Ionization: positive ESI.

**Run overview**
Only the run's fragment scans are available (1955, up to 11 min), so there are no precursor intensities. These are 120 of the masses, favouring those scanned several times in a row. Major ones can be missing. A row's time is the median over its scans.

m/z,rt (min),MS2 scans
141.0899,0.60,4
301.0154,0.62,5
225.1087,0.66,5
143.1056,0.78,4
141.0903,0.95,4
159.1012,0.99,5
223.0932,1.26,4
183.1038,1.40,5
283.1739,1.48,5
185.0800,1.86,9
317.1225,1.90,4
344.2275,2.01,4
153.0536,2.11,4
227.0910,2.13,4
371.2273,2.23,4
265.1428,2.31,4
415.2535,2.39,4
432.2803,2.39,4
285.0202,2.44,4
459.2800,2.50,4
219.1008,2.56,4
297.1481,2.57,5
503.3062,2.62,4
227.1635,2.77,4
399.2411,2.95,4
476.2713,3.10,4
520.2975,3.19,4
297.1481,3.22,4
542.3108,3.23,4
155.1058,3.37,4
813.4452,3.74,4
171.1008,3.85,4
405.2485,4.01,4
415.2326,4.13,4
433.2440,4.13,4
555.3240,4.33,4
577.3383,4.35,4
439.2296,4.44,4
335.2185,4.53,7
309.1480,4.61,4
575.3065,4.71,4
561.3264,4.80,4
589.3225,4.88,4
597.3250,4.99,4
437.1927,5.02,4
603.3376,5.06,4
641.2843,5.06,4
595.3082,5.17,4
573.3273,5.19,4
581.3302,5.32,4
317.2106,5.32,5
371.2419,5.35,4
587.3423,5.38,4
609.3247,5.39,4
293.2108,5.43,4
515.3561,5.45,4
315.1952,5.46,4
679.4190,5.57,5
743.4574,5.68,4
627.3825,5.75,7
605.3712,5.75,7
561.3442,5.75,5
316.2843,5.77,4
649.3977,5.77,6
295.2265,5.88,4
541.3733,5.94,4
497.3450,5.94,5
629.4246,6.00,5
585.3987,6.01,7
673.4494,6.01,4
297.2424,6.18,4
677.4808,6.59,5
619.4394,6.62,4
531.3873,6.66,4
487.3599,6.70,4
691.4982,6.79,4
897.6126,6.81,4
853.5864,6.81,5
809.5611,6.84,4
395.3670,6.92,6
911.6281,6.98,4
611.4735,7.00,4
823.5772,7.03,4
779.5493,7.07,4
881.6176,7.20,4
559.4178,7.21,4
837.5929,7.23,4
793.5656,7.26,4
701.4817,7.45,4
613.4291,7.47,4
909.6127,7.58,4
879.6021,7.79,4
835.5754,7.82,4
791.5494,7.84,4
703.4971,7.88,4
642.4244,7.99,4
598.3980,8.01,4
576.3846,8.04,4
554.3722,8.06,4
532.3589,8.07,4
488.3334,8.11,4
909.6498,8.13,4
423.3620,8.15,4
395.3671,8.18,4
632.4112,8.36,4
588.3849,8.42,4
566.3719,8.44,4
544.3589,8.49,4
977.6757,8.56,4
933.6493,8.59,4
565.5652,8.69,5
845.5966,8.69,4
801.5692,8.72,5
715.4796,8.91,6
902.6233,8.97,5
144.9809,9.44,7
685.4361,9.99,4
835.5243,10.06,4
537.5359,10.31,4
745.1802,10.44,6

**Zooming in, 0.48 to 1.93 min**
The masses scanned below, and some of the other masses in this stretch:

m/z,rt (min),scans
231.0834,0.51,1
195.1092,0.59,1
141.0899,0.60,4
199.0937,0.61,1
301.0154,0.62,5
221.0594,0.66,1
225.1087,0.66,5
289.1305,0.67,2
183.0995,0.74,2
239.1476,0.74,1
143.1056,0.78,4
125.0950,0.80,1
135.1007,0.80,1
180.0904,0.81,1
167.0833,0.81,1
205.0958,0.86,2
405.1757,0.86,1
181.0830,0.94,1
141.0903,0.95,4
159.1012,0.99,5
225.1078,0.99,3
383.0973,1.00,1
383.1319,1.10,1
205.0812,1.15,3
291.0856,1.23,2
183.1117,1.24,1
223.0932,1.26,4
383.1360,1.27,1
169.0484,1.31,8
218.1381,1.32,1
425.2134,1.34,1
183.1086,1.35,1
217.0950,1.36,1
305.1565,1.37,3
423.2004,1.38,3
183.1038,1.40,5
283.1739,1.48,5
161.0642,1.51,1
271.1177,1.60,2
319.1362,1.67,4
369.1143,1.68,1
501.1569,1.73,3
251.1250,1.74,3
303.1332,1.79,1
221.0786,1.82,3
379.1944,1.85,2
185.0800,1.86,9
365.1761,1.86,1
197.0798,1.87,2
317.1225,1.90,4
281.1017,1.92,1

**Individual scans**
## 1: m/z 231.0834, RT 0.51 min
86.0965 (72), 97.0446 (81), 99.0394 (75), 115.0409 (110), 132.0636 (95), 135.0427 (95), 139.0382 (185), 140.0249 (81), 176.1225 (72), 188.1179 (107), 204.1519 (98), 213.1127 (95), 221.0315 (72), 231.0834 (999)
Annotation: No annotation.

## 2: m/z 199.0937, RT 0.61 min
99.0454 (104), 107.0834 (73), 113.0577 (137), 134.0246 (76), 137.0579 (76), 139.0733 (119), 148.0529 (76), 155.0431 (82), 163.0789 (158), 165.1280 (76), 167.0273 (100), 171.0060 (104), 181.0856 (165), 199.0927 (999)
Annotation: Best ion formula, uncertain: C8H16NaO4+. This scan alone may not settle the call.

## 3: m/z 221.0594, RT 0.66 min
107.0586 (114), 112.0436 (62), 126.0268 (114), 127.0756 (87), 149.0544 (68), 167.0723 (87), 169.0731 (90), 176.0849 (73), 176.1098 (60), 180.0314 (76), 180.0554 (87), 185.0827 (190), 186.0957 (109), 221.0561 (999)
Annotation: Mass differences fit HCl to 185.0827. By mass alone: 127.0756 C7H11O2+.

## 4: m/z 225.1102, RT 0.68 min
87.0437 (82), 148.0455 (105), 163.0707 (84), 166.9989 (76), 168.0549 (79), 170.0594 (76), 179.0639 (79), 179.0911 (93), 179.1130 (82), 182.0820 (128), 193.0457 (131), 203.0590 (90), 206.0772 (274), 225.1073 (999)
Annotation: By mass alone: 87.0437 C4H7O2+.

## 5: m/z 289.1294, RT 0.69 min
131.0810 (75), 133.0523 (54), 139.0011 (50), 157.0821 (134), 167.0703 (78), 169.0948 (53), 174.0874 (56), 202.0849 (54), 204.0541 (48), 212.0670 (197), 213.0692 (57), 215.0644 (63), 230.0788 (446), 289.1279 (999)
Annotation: Best ion formula, uncertain: C14H17N4O3+.
Structure candidates for C14H16N4O3 [M+H]+, most likely first: Piromidic acid, CCn1cc(C(=O)O)c(=O)c2cnc(N3CCCC3)nc21, p=0.07; COc1ccc(C)cc1-c1cc(N)c(C(=O)N=C(N)N)o1, p=0.03; not listed, p=0.90
Annotated peaks: 131.0810: C5H11N2O2+ (C9H6N2O lost); 133.0523: C8H7NO+•; 139.0011: C4HN3O3+•; 167.0703: C9H11O3+ (C5H6N4 lost); 174.0874: C6H12N3O3+ (C8H5N lost); 230.0788: C11H10N4O2+•; 289.1279: C14H17N4O3+ precursor

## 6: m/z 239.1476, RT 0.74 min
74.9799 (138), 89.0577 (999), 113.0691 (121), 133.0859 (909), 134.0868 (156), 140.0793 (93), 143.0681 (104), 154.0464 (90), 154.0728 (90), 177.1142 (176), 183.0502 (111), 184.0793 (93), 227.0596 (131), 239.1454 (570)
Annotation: By mass alone: 133.0859 C6H13O3+.

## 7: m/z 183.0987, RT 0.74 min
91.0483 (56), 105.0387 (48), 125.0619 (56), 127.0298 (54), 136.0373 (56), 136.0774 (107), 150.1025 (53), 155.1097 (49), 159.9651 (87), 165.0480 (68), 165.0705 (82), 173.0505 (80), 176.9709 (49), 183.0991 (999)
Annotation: Reads as inorganic or metal-containing ion. This scan alone may not settle the call.

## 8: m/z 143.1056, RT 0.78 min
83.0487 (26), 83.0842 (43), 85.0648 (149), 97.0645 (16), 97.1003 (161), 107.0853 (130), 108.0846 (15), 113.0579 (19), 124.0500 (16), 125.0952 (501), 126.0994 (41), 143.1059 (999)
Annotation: Mass differences fit H2O to 125.0952, 2 H2O to 107.0853, CH2O2 to 97.1003. By mass alone: 97.1003 C7H13+, 85.0648 C5H9O+.

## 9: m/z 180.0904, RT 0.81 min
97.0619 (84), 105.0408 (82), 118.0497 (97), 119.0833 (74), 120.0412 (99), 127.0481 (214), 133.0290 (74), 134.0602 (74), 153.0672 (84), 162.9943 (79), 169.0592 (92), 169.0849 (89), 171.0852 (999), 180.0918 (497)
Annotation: No annotation.

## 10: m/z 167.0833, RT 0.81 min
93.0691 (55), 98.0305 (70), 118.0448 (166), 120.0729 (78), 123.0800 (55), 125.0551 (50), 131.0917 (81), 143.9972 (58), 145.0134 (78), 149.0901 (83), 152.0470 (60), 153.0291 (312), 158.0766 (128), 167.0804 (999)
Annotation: By mass alone: 93.0691 C7H9+.

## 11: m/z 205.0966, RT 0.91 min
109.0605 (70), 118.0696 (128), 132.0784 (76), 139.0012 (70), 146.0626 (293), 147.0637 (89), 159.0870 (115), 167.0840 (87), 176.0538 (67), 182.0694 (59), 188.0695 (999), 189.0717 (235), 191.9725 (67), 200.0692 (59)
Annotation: [M+H]+ of C11H12N2O2; best candidate, uncertain: Tryptophan, NC(Cc1c[nH]c2ccccc12)C(=O)O. This scan alone may not settle the call.
Structure candidates for C11H12N2O2 [M+H]+, most likely first: Tryptophan, NC(Cc1c[nH]c2ccccc12)C(=O)O, p=0.69; not listed, p=0.31
Annotated peaks: 188.0695: C11H10NO2+ (NH3 lost)

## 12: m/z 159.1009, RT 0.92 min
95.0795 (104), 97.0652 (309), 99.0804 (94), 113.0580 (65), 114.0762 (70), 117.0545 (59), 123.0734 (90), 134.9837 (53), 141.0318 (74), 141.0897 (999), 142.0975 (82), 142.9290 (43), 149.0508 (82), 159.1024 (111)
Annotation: The ion is C8H15O3+. This scan alone may not settle the call.

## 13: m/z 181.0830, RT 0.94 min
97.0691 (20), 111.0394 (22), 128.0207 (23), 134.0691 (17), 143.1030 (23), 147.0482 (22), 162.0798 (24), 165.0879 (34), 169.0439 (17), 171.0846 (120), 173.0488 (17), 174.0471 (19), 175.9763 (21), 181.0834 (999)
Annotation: Best ion formula, uncertain: C8H14NaO3+. This scan alone may not settle the call.

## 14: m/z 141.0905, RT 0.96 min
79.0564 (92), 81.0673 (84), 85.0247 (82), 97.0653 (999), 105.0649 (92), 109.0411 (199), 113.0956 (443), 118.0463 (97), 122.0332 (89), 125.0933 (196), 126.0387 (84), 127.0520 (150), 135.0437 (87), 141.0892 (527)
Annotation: Candidate ion formulas, none certain: C8H13O2+ 0.31. Mass differences fit CO to 113.0956. By mass alone: 97.0653 C6H9O+.

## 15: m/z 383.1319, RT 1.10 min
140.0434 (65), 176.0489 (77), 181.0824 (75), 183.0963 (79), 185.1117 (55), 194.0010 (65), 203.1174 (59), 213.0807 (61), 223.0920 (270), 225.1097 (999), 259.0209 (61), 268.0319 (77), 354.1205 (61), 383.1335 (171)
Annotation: Best ion formula, uncertain: C16H24NaO9+. This scan alone may not settle the call.
Annotated peaks: 181.0824: C8H14NaO3+; 225.1097: C10H18NaO4+ (C6H6O5 lost); 383.1335: C16H24NaO9+ precursor

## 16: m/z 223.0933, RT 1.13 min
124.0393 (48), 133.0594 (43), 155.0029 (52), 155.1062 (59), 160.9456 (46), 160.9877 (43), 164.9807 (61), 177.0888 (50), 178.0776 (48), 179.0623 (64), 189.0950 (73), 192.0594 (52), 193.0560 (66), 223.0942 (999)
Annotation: Best ion formula, uncertain: C10H16NaO4+. This scan alone may not settle the call.

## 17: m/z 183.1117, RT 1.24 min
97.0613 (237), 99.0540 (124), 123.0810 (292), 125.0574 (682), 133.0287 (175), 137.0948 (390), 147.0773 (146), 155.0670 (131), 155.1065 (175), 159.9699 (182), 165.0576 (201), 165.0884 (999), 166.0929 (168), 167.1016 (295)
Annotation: Best ion formula, uncertain: C9H15N2O2+. This scan alone may not settle the call.

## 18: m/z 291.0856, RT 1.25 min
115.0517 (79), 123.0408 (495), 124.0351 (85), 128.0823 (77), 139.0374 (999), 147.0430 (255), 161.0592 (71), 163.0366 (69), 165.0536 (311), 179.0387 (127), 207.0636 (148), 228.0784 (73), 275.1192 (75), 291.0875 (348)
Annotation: The ion is C15H15O6+. This scan alone may not settle the call. Some main peaks are unassigned, so the spectrum may be mixed.

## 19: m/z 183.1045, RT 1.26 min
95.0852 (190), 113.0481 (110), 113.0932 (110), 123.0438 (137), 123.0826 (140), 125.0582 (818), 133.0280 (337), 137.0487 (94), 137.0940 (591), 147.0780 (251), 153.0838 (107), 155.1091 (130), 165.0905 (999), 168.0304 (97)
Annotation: Mass differences fit CO to 155.1091, C2H4O2 to 123.0826.

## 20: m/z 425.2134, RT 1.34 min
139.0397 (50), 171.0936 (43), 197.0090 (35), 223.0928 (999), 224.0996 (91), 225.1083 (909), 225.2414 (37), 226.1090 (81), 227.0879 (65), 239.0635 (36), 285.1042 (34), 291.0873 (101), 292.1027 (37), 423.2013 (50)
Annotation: C20H34NaO8+; most likely C20H34O8 as [M+Na]+. No structure assigned.
Annotated peaks: 139.0397: C7H7O3+; 223.0928: C10H16NaO4+; 225.1083: C10H18NaO4+; 227.0879: C9H16NaO5+ (C11H18O3 lost)

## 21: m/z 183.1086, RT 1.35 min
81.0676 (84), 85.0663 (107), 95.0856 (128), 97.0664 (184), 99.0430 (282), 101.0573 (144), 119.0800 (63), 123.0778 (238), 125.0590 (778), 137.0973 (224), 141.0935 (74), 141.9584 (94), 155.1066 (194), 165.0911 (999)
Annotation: Unknown.

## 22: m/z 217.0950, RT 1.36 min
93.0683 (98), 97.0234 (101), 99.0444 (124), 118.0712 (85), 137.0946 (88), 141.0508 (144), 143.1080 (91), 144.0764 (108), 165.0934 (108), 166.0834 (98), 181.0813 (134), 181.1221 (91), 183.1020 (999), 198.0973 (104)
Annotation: By mass alone: 99.0444 C5H7O2+.

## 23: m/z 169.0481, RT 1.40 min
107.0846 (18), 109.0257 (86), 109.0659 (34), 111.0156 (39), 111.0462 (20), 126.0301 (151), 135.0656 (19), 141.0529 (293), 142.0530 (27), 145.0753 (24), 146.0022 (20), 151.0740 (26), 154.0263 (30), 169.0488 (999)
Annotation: Mass differences fit CO to 141.0529, C2H4O2 to 109.0257.

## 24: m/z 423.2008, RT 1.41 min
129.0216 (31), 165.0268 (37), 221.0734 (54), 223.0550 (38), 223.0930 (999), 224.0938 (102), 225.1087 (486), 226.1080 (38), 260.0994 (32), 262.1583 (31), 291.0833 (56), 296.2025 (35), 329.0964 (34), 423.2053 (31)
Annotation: Best ion formula, uncertain: C20H32NaO8+. This scan alone may not settle the call.
Annotated peaks: 223.0930: C10H16NaO4+; 225.1087: C10H18NaO4+ (C10H14O4 lost); 291.0833: C13H16NaO6+ (C7H16O2 lost)

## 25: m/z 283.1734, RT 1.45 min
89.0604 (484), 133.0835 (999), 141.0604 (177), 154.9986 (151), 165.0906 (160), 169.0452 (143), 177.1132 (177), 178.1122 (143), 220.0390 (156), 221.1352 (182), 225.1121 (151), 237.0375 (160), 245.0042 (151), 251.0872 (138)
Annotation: The ion is C12H27O7+. This scan alone may not settle the call.

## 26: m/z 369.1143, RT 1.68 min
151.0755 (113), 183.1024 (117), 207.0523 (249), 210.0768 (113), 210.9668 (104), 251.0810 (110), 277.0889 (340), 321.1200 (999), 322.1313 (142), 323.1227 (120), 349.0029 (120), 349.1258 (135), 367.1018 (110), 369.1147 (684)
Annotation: Best ion formula, uncertain: C15H22NaO9+. This scan alone may not settle the call.

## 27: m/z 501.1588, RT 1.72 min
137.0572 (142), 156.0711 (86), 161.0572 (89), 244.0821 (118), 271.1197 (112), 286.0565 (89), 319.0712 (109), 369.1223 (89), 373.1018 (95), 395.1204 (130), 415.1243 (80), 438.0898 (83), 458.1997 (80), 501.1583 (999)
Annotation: Best ion formula, uncertain: C20H30NaO13+. This scan alone may not settle the call.

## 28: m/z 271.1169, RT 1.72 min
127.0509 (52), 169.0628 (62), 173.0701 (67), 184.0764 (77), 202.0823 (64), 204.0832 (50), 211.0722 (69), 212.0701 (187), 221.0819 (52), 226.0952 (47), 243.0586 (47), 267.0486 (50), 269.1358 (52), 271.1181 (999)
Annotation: Mass differences fit CH3NO to 226.0952.

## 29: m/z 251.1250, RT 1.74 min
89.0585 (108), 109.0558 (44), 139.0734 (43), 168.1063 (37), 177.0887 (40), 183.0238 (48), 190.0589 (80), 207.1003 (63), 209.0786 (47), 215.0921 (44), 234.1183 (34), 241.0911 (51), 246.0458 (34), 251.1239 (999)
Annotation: Best ion formula, uncertain: C12H20NaO4+.

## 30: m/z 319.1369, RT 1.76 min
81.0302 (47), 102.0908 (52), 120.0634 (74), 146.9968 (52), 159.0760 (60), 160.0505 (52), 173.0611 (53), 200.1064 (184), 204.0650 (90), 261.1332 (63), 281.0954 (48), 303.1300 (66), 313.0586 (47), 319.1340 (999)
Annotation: Best ion formula, uncertain: C12H24NaO8+. This scan alone may not settle the call.

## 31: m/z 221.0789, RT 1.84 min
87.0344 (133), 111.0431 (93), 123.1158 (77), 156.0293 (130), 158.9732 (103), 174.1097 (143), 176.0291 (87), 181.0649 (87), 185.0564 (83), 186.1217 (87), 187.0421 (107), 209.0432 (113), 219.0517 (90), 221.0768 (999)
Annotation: Best ion formula, uncertain: C10H14NaO4+. This scan alone may not settle the call.

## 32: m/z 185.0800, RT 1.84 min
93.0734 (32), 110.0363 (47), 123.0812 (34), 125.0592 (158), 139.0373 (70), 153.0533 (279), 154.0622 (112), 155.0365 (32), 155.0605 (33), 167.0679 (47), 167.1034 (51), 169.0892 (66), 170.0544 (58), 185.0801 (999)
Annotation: Best ion formula, uncertain: C9H13O4+.

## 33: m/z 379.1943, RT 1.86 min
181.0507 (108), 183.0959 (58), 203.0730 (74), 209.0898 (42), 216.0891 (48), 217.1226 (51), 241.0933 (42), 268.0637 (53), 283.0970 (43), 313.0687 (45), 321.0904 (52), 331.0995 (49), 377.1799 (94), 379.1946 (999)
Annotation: The ion is C15H32NaO9+. Another ion of the same compound would help confirm this.

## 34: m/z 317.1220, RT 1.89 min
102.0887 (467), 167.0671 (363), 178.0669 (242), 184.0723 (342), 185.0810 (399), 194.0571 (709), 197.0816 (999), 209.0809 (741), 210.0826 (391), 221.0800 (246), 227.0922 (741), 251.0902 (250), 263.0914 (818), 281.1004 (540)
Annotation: Mass differences fit 2 H2O to 281.1004.

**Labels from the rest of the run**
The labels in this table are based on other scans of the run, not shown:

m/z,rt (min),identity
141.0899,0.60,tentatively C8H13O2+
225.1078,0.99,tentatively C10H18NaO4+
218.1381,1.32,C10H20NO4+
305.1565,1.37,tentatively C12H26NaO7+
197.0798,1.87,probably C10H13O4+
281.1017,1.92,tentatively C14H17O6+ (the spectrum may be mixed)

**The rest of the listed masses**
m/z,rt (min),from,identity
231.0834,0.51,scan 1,no label
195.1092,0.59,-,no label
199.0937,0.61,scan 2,tentatively C8H16NaO4+
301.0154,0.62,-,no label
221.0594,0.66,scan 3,no label
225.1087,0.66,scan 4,no label
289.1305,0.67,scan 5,tentatively C14H17N4O3+
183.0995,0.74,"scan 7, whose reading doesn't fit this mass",no label
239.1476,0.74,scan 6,no label
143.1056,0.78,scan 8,no label
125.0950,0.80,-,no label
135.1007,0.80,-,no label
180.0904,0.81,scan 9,no label
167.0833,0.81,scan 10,no label
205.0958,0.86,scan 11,"tentatively Tryptophan, C11H12N2O2 [M+H]+"
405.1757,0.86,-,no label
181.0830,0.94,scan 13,tentatively C8H14NaO3+
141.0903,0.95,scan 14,no label
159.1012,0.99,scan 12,probably C8H15O3+
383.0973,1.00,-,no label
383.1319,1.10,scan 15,tentatively C16H24NaO9+
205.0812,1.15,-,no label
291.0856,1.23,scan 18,probably C15H15O6+ (the spectrum may be mixed)
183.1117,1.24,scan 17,tentatively C9H15N2O2+
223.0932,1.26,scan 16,tentatively C10H16NaO4+
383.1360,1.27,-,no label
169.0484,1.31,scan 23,no label
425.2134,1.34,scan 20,probably C20H34O8 [M+Na]+
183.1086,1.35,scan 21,no label
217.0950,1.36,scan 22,no label
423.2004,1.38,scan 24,tentatively C20H32NaO8+
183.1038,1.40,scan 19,no label
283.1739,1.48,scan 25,probably C12H27O7+
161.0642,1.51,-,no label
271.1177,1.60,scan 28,no label
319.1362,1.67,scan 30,tentatively C12H24NaO8+
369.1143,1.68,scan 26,tentatively C15H22NaO9+
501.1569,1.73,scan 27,tentatively C20H30NaO13+
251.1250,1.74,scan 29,tentatively C12H20NaO4+
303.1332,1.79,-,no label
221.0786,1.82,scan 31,tentatively C10H14NaO4+
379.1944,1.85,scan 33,probably C15H32NaO9+
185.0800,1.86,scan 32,tentatively C9H13O4+
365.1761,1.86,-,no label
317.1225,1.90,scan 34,no label